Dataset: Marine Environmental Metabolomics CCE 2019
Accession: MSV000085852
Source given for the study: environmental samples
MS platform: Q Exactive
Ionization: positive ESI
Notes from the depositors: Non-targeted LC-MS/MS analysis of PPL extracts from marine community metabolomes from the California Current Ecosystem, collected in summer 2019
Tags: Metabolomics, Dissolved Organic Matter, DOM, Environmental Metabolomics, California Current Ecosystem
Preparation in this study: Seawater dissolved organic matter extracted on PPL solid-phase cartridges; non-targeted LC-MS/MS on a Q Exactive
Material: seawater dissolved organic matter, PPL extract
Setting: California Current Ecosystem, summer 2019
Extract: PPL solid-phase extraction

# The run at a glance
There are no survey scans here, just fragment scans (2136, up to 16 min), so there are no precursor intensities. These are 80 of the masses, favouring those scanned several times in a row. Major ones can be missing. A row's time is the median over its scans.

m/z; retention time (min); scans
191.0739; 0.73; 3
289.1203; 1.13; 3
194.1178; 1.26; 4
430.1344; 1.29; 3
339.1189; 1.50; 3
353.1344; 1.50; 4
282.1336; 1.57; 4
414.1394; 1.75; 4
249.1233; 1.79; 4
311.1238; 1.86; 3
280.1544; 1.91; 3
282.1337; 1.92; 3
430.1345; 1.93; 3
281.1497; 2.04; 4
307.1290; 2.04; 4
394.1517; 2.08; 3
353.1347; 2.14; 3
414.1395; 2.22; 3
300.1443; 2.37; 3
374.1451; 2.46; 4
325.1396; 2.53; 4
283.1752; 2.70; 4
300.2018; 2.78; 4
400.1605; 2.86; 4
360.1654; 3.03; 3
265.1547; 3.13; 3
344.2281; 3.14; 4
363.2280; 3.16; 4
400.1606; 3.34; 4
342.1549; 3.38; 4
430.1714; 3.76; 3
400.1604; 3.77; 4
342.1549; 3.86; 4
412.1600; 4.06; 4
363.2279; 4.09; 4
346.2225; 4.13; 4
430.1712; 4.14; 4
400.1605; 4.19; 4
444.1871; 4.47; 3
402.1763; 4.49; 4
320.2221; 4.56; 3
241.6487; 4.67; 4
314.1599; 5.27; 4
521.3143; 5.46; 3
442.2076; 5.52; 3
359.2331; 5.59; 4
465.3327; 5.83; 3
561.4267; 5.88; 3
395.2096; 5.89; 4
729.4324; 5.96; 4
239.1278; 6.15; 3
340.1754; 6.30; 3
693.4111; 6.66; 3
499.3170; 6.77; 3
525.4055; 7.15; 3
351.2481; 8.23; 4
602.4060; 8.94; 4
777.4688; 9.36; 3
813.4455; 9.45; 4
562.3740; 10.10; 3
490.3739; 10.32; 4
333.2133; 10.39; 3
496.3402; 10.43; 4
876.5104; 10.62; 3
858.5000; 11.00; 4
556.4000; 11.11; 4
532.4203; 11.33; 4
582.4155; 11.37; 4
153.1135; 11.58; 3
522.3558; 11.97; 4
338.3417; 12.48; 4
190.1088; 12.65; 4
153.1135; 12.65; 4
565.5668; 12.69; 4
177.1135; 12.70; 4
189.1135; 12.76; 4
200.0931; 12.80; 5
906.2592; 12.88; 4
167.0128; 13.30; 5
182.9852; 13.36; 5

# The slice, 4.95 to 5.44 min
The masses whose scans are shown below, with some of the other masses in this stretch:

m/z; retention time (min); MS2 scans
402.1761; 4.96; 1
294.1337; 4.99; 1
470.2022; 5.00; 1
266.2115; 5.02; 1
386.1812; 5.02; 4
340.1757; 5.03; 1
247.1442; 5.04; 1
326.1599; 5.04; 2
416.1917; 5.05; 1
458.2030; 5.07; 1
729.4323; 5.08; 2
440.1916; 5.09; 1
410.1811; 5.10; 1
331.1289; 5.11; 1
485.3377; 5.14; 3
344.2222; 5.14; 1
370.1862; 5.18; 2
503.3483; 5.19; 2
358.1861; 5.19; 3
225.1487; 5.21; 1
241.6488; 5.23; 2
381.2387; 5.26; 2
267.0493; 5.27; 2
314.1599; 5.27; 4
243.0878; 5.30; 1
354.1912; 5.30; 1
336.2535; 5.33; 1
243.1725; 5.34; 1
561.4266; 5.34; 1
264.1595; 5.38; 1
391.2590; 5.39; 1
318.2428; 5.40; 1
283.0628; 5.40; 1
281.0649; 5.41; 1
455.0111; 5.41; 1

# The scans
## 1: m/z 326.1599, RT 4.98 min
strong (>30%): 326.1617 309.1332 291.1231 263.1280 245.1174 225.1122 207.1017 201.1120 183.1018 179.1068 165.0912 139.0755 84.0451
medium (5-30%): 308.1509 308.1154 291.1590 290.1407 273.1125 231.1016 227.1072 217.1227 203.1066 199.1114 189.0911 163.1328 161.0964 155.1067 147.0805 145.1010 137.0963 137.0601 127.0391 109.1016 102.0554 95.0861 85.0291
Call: Ion formula C16H24NO6+; adduct and structure open.
Peak formulas, by exact mass: m/z 84.0451 C4H6NO+; m/z 85.0291 C4H5O2+; m/z 95.0861 C7H11+; m/z 102.0554 C4H8NO2+; m/z 109.1016 C8H13+; m/z 127.0391 C6H7O3+; m/z 137.0601 C8H9O2+; m/z 137.0963 C9H13O+; m/z 139.0755 C8H11O2+; m/z 147.0805 C10H11O+; m/z 155.1067 C9H15O2+; m/z 161.0964 C11H13O+; m/z 163.1328 C8H19O3+; m/z 165.0912 C10H13O2+; m/z 179.1068 C11H15O2+; m/z 183.1018 C10H15O3+; m/z 189.0911 C12H13O2+; m/z 201.1120 C10H17O4+; m/z 203.1066 C13H15O2+; m/z 207.1017 C12H15O3+; m/z 217.1227 C14H17O2+; m/z 225.1122 C12H17O4+; m/z 227.1072 C15H15O2+; m/z 231.1016 C14H15O3+; m/z 245.1174 C15H17O3+; m/z 263.1280 C15H19O4+ (loss of CH5NO2); m/z 273.1125 C16H17O4+ (loss of 2 H2O + NH3); m/z 290.1407 C16H20NO4+ (loss of 2 H2O); m/z 291.1231 C16H19O5+ (loss of H2O + NH3); m/z 308.1509 C16H22NO5+ (loss of H2O); m/z 326.1617 C16H24NO6+ (precursor)

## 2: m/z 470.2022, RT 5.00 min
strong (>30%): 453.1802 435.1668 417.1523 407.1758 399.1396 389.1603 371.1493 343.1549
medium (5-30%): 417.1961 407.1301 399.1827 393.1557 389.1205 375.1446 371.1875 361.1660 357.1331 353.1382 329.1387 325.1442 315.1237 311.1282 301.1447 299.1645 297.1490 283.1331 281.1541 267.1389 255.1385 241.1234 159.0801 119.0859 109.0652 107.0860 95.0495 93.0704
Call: C22H32NO10+; most likely C22H28O10 as [M+NH4]+. No structure assigned.
Peak formulas, by exact mass: m/z 93.0704 C7H9+; m/z 95.0495 C6H7O+; m/z 107.0860 C8H11+; m/z 109.0652 C7H9O+; m/z 119.0859 C9H11+; m/z 159.0801 C11H11O+; m/z 241.1234 C16H17O2+; m/z 255.1385 C17H19O2+; m/z 281.1541 C19H21O2+; m/z 297.1490 C19H21O3+; m/z 299.1645 C19H23O3+; m/z 301.1447 C18H21O4+; m/z 311.1282 C19H19O4+; m/z 325.1442 C20H21O4+; m/z 329.1387 C19H21O5+; m/z 343.1549 C20H23O5+; m/z 361.1660 C20H25O6+; m/z 371.1493 C21H23O6+; m/z 375.1446 C20H23O7+; m/z 389.1603 C21H25O7+; m/z 393.1557 C20H25O8+ (loss of C2H7NO2); m/z 435.1668 C22H27O9+ (loss of H2O + NH3)

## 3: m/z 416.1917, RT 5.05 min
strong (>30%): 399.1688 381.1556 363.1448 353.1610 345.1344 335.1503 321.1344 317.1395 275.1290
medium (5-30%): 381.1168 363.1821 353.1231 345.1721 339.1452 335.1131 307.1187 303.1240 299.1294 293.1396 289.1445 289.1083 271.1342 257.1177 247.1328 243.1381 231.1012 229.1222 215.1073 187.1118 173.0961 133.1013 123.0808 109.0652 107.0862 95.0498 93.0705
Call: C19H30NO9+; most likely C19H26O9 as [M+NH4]+. No structure assigned.
Peak formulas, by exact mass: m/z 93.0705 C7H9+; m/z 95.0498 C6H7O+; m/z 107.0862 C8H11+; m/z 109.0652 C7H9O+; m/z 123.0808 C8H11O+; m/z 173.0961 C12H13O+; m/z 187.1118 C13H15O+; m/z 215.1073 C14H15O2+; m/z 243.1381 C16H19O2+; m/z 247.1328 C15H19O3+; m/z 257.1177 C16H17O3+; m/z 271.1342 C17H19O3+; m/z 275.1290 C16H19O4+; m/z 289.1083 C16H17O5+; m/z 289.1445 C17H21O4+; m/z 293.1396 C16H21O5+; m/z 299.1294 C18H19O4+; m/z 303.1240 C17H19O5+; m/z 307.1187 C16H19O6+; m/z 317.1395 C18H21O5+; m/z 321.1344 C17H21O6+; m/z 335.1131 C17H19O7+; m/z 335.1503 C18H23O6+; m/z 339.1452 C17H23O7+ (loss of C2H7NO2); m/z 345.1344 C19H21O6+; m/z 353.1610 C18H25O7+ (loss of CH5NO2); m/z 363.1448 C19H23O7+ (loss of 2 H2O + NH3); m/z 381.1556 C19H25O8+ (loss of H2O + NH3)

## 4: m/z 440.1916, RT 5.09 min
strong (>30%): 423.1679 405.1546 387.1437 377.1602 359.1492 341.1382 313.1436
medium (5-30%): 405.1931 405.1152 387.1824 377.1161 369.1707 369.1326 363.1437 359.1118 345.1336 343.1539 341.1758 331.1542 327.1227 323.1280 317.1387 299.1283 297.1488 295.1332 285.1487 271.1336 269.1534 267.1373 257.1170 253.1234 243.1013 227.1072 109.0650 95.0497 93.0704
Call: C21H30NO9+; most likely C21H26O9 as [M+NH4]+. No structure assigned.
Peak formulas, by exact mass: m/z 93.0704 C7H9+; m/z 95.0497 C6H7O+; m/z 109.0650 C7H9O+; m/z 227.1072 C15H15O2+; m/z 271.1336 C17H19O3+; m/z 285.1487 C18H21O3+; m/z 295.1332 C19H19O3+; m/z 297.1488 C19H21O3+; m/z 299.1283 C18H19O4+; m/z 313.1436 C19H21O4+; m/z 317.1387 C18H21O5+; m/z 323.1280 C20H19O4+; m/z 331.1542 C19H23O5+; m/z 345.1336 C19H21O6+; m/z 359.1492 C20H23O6+; m/z 377.1602 C20H25O7+ (loss of CH5NO2); m/z 405.1546 C21H25O8+ (loss of H2O + NH3); m/z 423.1679 C21H27O9+ (loss of NH3)

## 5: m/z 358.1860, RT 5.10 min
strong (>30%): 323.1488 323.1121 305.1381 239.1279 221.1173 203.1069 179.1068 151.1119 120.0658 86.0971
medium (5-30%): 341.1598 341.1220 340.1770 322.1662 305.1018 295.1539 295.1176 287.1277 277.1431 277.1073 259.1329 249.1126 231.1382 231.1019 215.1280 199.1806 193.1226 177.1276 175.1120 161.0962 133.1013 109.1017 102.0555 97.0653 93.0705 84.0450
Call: Ion formula C17H28NO7+; adduct and structure open.
Peak formulas, by exact mass: m/z 84.0450 C4H6NO+; m/z 86.0971 C5H12N+; m/z 93.0705 C7H9+; m/z 97.0653 C6H9O+; m/z 102.0555 C4H8NO2+; m/z 109.1017 C8H13+; m/z 120.0658 C4H10NO3+; m/z 151.1119 C10H15O+; m/z 161.0962 C11H13O+; m/z 175.1120 C12H15O+; m/z 177.1276 C12H17O+; m/z 179.1068 C11H15O2+; m/z 193.1226 C12H17O2+; m/z 215.1280 C11H19O4+; m/z 221.1173 C13H17O3+; m/z 231.1019 C14H15O3+; m/z 231.1382 C15H19O2+; m/z 239.1279 C13H19O4+; m/z 249.1126 C14H17O4+; m/z 259.1329 C16H19O3+; m/z 277.1073 C15H17O5+; m/z 322.1662 C17H24NO5+ (loss of 2 H2O); m/z 340.1770 C17H26NO6+ (loss of H2O); m/z 341.1598 C17H25O7+ (loss of NH3)

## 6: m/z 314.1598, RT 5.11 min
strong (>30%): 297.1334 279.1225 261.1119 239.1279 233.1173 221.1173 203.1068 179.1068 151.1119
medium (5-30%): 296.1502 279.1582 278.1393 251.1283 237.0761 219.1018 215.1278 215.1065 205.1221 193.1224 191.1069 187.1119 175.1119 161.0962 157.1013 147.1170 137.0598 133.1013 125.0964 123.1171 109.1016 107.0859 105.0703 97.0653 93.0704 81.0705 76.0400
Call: Ion formula C15H24NO6+; adduct and structure open.
Peak formulas, by exact mass: m/z 76.0400 C2H6NO2+; m/z 81.0705 C6H9+; m/z 93.0704 C7H9+; m/z 97.0653 C6H9O+; m/z 105.0703 C8H9+; m/z 107.0859 C8H11+; m/z 109.1016 C8H13+; m/z 123.1171 C9H15+; m/z 125.0964 C8H13O+; m/z 137.0598 C8H9O2+; m/z 147.1170 C11H15+; m/z 151.1119 C10H15O+; m/z 157.1013 C12H13+; m/z 161.0962 C11H13O+; m/z 175.1119 C12H15O+; m/z 179.1068 C11H15O2+; m/z 187.1119 C13H15O+; m/z 191.1069 C12H15O2+; m/z 193.1224 C12H17O2+; m/z 203.1068 C13H15O2+; m/z 205.1221 C13H17O2+; m/z 215.1065 C14H15O2+; m/z 215.1278 C11H19O4+ (loss of C4H5NO2); m/z 219.1018 C13H15O3+; m/z 221.1173 C13H17O3+ (loss of C2H7NO3); m/z 233.1173 C14H17O3+; m/z 237.0761 C12H13O5+; m/z 239.1279 C13H19O4+ (loss of C2H5NO2); m/z 251.1283 C14H19O4+ (loss of CH5NO2); m/z 278.1393 C15H20NO4+ (loss of 2 H2O); m/z 296.1502 C15H22NO5+ (loss of H2O); m/z 297.1334 C15H21O6+ (loss of NH3)

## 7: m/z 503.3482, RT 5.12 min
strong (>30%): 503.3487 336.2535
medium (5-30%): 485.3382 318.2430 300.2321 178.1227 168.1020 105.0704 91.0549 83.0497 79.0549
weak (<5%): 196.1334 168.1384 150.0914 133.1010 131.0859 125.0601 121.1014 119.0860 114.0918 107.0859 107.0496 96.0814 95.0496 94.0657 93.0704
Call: Ion formula C29H47N2O5+; adduct and structure open.
Peak formulas, by exact mass: m/z 79.0549 C6H7+; m/z 83.0497 C5H7O+; m/z 91.0549 C7H7+; m/z 93.0704 C7H9+; m/z 105.0704 C8H9+; m/z 107.0859 C8H11+; m/z 114.0918 C6H12NO+; m/z 119.0860 C9H11+; m/z 150.0914 C9H12NO+; m/z 168.1020 C9H14NO2+; m/z 168.1384 C10H18NO+; m/z 178.1227 C11H16NO+; m/z 196.1334 C11H18NO2+; m/z 318.2430 C20H32NO2+; m/z 336.2535 C20H34NO3+; m/z 485.3382 C29H45N2O4+ (loss of H2O); m/z 503.3487 C29H47N2O5+ (precursor)

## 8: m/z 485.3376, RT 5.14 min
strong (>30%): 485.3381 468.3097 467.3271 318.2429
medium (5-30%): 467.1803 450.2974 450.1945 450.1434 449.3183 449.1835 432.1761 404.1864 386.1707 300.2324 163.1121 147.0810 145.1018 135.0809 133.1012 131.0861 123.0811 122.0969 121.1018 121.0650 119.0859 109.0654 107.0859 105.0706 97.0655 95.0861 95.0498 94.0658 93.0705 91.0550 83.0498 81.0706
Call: Ion formula C29H45N2O4+; adduct and structure open.
Peak formulas, by exact mass: m/z 81.0706 C6H9+; m/z 83.0498 C5H7O+; m/z 91.0550 C7H7+; m/z 93.0705 C7H9+; m/z 94.0658 C6H8N+; m/z 95.0498 C6H7O+; m/z 95.0861 C7H11+; m/z 97.0655 C6H9O+; m/z 105.0706 C8H9+; m/z 107.0859 C8H11+; m/z 109.0654 C7H9O+; m/z 119.0859 C9H11+; m/z 121.0650 C8H9O+; m/z 121.1018 C9H13+; m/z 122.0969 C8H12N+; m/z 123.0811 C8H11O+; m/z 131.0861 C10H11+; m/z 135.0809 C9H11O+; m/z 147.0810 C10H11O+; m/z 163.1121 C11H15O+; m/z 300.2324 C20H30NO+; m/z 318.2429 C20H32NO2+; m/z 449.3183 C29H41N2O2+ (loss of 2 H2O); m/z 467.3271 C29H43N2O3+ (loss of H2O); m/z 485.3381 C29H45N2O4+ (precursor)

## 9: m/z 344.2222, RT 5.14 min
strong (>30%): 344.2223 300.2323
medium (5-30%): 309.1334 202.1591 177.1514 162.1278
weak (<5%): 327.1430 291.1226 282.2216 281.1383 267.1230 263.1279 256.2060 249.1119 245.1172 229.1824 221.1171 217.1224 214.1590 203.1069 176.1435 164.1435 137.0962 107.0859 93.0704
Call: Ion formula C21H30NO3+; adduct and structure open.
Peak formulas, by exact mass: m/z 137.0962 C9H13O+; m/z 162.1278 C11H16N+; m/z 164.1435 C11H18N+; m/z 176.1435 C12H18N+; m/z 177.1514 C12H19N+•; m/z 202.1591 C14H20N+; m/z 214.1590 C15H20N+; m/z 217.1224 C14H17O2+; m/z 245.1172 C15H17O3+ (loss of C6H13N); m/z 256.2060 C18H26N+ (loss of C3H4O3); m/z 300.2323 C20H30NO+ (loss of CO2); m/z 344.2223 C21H30NO3+ (precursor)

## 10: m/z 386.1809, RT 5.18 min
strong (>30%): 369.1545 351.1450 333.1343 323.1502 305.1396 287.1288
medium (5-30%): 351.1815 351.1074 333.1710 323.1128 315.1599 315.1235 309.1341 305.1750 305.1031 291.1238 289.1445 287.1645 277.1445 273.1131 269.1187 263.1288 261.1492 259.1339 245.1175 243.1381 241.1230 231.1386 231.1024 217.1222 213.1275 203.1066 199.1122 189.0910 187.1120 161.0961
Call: C18H28NO8+; most likely C18H24O8 as [M+NH4]+. No structure assigned.
Peak formulas, by exact mass: m/z 161.0961 C11H13O+; m/z 187.1120 C13H15O+; m/z 189.0910 C12H13O2+; m/z 199.1122 C14H15O+; m/z 203.1066 C13H15O2+; m/z 213.1275 C15H17O+; m/z 217.1222 C14H17O2+; m/z 231.1386 C15H19O2+; m/z 241.1230 C16H17O2+; m/z 243.1381 C16H19O2+; m/z 245.1175 C15H17O3+; m/z 259.1339 C16H19O3+; m/z 261.1492 C16H21O3+; m/z 263.1288 C15H19O4+; m/z 269.1187 C17H17O3+; m/z 273.1131 C16H17O4+; m/z 277.1445 C16H21O4+; m/z 287.1288 C17H19O4+; m/z 289.1445 C17H21O4+; m/z 291.1238 C16H19O5+; m/z 305.1031 C16H17O6+; m/z 305.1396 C17H21O5+; m/z 309.1341 C16H21O6+ (loss of C2H7NO2); m/z 315.1235 C18H19O5+; m/z 323.1128 C16H19O7+; m/z 323.1502 C17H23O6+ (loss of CH5NO2); m/z 333.1343 C18H21O6+ (loss of 2 H2O + NH3); m/z 351.1450 C18H23O7+ (loss of H2O + NH3); m/z 369.1545 C18H25O8+ (loss of NH3)

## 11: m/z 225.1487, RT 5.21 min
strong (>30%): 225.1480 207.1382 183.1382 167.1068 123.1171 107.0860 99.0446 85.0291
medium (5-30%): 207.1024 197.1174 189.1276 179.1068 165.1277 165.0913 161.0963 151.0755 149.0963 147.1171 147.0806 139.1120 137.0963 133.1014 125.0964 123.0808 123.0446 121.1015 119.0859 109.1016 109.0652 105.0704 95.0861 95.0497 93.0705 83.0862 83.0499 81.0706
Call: Ion formula C13H21O3+; adduct and structure open.
Peak formulas, by exact mass: m/z 81.0706 C6H9+; m/z 83.0499 C5H7O+; m/z 83.0862 C6H11+; m/z 85.0291 C4H5O2+; m/z 93.0705 C7H9+; m/z 95.0497 C6H7O+; m/z 95.0861 C7H11+; m/z 99.0446 C5H7O2+; m/z 105.0704 C8H9+; m/z 107.0860 C8H11+; m/z 109.0652 C7H9O+; m/z 109.1016 C8H13+; m/z 119.0859 C9H11+; m/z 121.1015 C9H13+; m/z 123.0446 C7H7O2+; m/z 123.0808 C8H11O+; m/z 123.1171 C9H15+; m/z 125.0964 C8H13O+; m/z 137.0963 C9H13O+ (loss of C4H8O2); m/z 139.1120 C9H15O+ (loss of C4H6O2); m/z 147.0806 C10H11O+; m/z 147.1171 C11H15+ (loss of C2H6O3); m/z 149.0963 C10H13O+ (loss of C3H8O2); m/z 151.0755 C9H11O2+ (loss of C4H10O); m/z 161.0963 C11H13O+; m/z 165.0913 C10H13O2+ (loss of C3H8O); m/z 165.1277 C11H17O+ (loss of C2H4O2); m/z 167.1068 C10H15O2+ (loss of C3H6O); m/z 179.1068 C11H15O2+ (loss of C2H6O); m/z 183.1382 C11H19O2+ (loss of C2H2O); m/z 189.1276 C13H17O+ (loss of 2 H2O); m/z 197.1174 C11H17O3+ (loss of C2H4); m/z 207.1382 C13H19O2+ (loss of H2O); m/z 225.1480 C13H21O3+ (precursor)

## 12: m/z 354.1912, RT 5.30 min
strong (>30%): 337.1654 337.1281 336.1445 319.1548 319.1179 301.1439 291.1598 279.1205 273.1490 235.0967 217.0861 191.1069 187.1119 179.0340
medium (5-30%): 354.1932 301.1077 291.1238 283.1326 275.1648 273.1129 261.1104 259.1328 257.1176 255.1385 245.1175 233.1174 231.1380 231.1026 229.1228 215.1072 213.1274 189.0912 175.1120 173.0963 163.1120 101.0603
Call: C18H28NO6+; most likely C18H24O6 as [M+NH4]+. No structure assigned.
Peak formulas, by exact mass: m/z 101.0603 C5H9O2+; m/z 163.1120 C11H15O+; m/z 173.0963 C12H13O+; m/z 175.1120 C12H15O+; m/z 179.0340 C9H7O4+; m/z 187.1119 C13H15O+; m/z 189.0912 C12H13O2+; m/z 191.1069 C12H15O2+; m/z 213.1274 C15H17O+; m/z 229.1228 C15H17O2+; m/z 231.1380 C15H19O2+; m/z 233.1174 C14H17O3+; m/z 235.0967 C13H15O4+; m/z 245.1175 C15H17O3+; m/z 255.1385 C17H19O2+; m/z 257.1176 C16H17O3+; m/z 259.1328 C16H19O3+; m/z 273.1129 C16H17O4+; m/z 273.1490 C17H21O3+; m/z 275.1648 C17H23O3+ (loss of CH5NO3); m/z 291.1238 C16H19O5+; m/z 291.1598 C17H23O4+ (loss of CH5NO2); m/z 301.1439 C18H21O4+ (loss of 2 H2O + NH3); m/z 319.1548 C18H23O5+ (loss of H2O + NH3); m/z 337.1654 C18H25O6+ (loss of NH3); m/z 354.1932 C18H28NO6+ (precursor)

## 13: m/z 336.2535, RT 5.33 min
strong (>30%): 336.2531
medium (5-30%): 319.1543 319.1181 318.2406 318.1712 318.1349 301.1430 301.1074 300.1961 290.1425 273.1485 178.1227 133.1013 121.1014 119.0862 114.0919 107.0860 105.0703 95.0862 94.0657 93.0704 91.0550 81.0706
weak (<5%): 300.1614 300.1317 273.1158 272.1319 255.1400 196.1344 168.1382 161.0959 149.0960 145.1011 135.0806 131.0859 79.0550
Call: Ion formula C20H34NO3+; adduct and structure open.
Chance of each structure for C20H30O3 [M+NH4]+: Steviol, C=C1CC23CCC4C(C)(C(=O)O)CCCC4(C)C2CCC1(O)C3, p=7%; 14-deoxycrassin, C=C1C(=O)OC2CC1CCC(C)=CCCC(C)=CCCC2(C)O, p=4%; none of these, p=89%
Peak formulas, by exact mass: m/z 79.0550 C6H7+; m/z 81.0706 C6H9+; m/z 91.0550 C7H7+; m/z 93.0704 C7H9+; m/z 94.0657 C6H8N+; m/z 95.0862 C7H11+; m/z 105.0703 C8H9+; m/z 107.0860 C8H11+; m/z 114.0919 C6H12NO+; m/z 119.0862 C9H11+; m/z 121.1014 C9H13+; m/z 131.0859 C10H11+; m/z 135.0806 C9H11O+; m/z 149.0960 C10H13O+; m/z 161.0959 C11H13O+; m/z 168.1382 C10H18NO+; m/z 178.1227 C11H16NO+; m/z 196.1344 C11H18NO2+; m/z 336.2531 C20H34NO3+ (precursor)

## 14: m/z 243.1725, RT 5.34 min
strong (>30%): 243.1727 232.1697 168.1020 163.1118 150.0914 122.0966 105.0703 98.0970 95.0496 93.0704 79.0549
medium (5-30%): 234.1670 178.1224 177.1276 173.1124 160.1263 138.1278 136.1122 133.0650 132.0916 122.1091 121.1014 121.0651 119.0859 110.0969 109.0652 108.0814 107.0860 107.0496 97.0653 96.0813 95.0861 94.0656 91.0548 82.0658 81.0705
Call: Small ions: 121.1014 C9H13+, 121.0651 C8H9O+, 119.0859 C9H11+, 110.0969 C7H12N+, 109.0652 C7H9O+, 108.0814 C7H10N+, 107.0860 C8H11+, 107.0496 C7H7O+, 105.0703 C8H9+, 98.0970 C6H12N+, 97.0653 C6H9O+, 96.0813 C6H10N+, 95.0861 C7H11+, 95.0496 C6H7O+, 94.0656 C6H8N+, 93.0704 C7H9+, 91.0548 C7H7+, 82.0658 C5H8N+, 81.0705 C6H9+, 79.0549 C6H7+.

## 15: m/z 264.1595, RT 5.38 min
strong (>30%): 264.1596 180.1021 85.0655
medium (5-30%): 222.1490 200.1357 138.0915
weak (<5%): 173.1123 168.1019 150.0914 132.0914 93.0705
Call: Ion formula C15H22NO3+; adduct and structure open.
Peak formulas, by exact mass: m/z 85.0655 C5H9O+; m/z 138.0915 C8H12NO+; m/z 180.1021 C10H14NO2+ (loss of C5H8O); m/z 222.1490 C13H20NO2+ (loss of C2H2O); m/z 264.1596 C15H22NO3+ (precursor)

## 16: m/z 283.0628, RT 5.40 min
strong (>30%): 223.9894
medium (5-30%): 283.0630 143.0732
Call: Best ion formula, uncertain: C13H18BrN2+. What was isolated is the M+2 isotope of that ion.

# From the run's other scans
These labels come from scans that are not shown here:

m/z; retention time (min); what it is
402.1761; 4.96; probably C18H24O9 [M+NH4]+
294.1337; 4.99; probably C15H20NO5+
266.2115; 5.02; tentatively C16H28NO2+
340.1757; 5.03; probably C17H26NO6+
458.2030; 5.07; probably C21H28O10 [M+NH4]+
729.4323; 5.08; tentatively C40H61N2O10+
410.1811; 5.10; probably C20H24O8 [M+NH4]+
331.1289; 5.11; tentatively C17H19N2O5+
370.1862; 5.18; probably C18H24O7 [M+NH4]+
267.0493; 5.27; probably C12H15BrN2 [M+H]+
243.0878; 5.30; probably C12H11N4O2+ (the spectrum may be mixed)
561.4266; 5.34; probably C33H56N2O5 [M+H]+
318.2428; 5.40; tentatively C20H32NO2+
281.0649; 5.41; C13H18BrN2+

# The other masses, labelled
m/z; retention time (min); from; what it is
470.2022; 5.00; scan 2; probably C22H28O10 [M+NH4]+
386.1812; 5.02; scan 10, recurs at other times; probably C18H24O8 [M+NH4]+ (perhaps background, or a peak's tail)
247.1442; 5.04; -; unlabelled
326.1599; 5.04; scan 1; C16H24NO6+
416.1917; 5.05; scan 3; probably C19H26O9 [M+NH4]+
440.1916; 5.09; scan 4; probably C21H26O9 [M+NH4]+
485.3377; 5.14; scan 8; C29H45N2O4+
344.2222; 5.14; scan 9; C21H30NO3+
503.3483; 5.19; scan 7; C29H47N2O5+
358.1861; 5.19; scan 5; C17H28NO7+
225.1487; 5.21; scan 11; C13H21O3+
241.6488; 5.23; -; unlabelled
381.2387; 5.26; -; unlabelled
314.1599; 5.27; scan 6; C15H24NO6+
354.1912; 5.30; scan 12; probably C18H24O6 [M+NH4]+
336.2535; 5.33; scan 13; C20H34NO3+
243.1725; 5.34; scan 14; unlabelled
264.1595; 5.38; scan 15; C15H22NO3+
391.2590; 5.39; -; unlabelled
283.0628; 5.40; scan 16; perhaps an isotope peak of C13H18BrN2+
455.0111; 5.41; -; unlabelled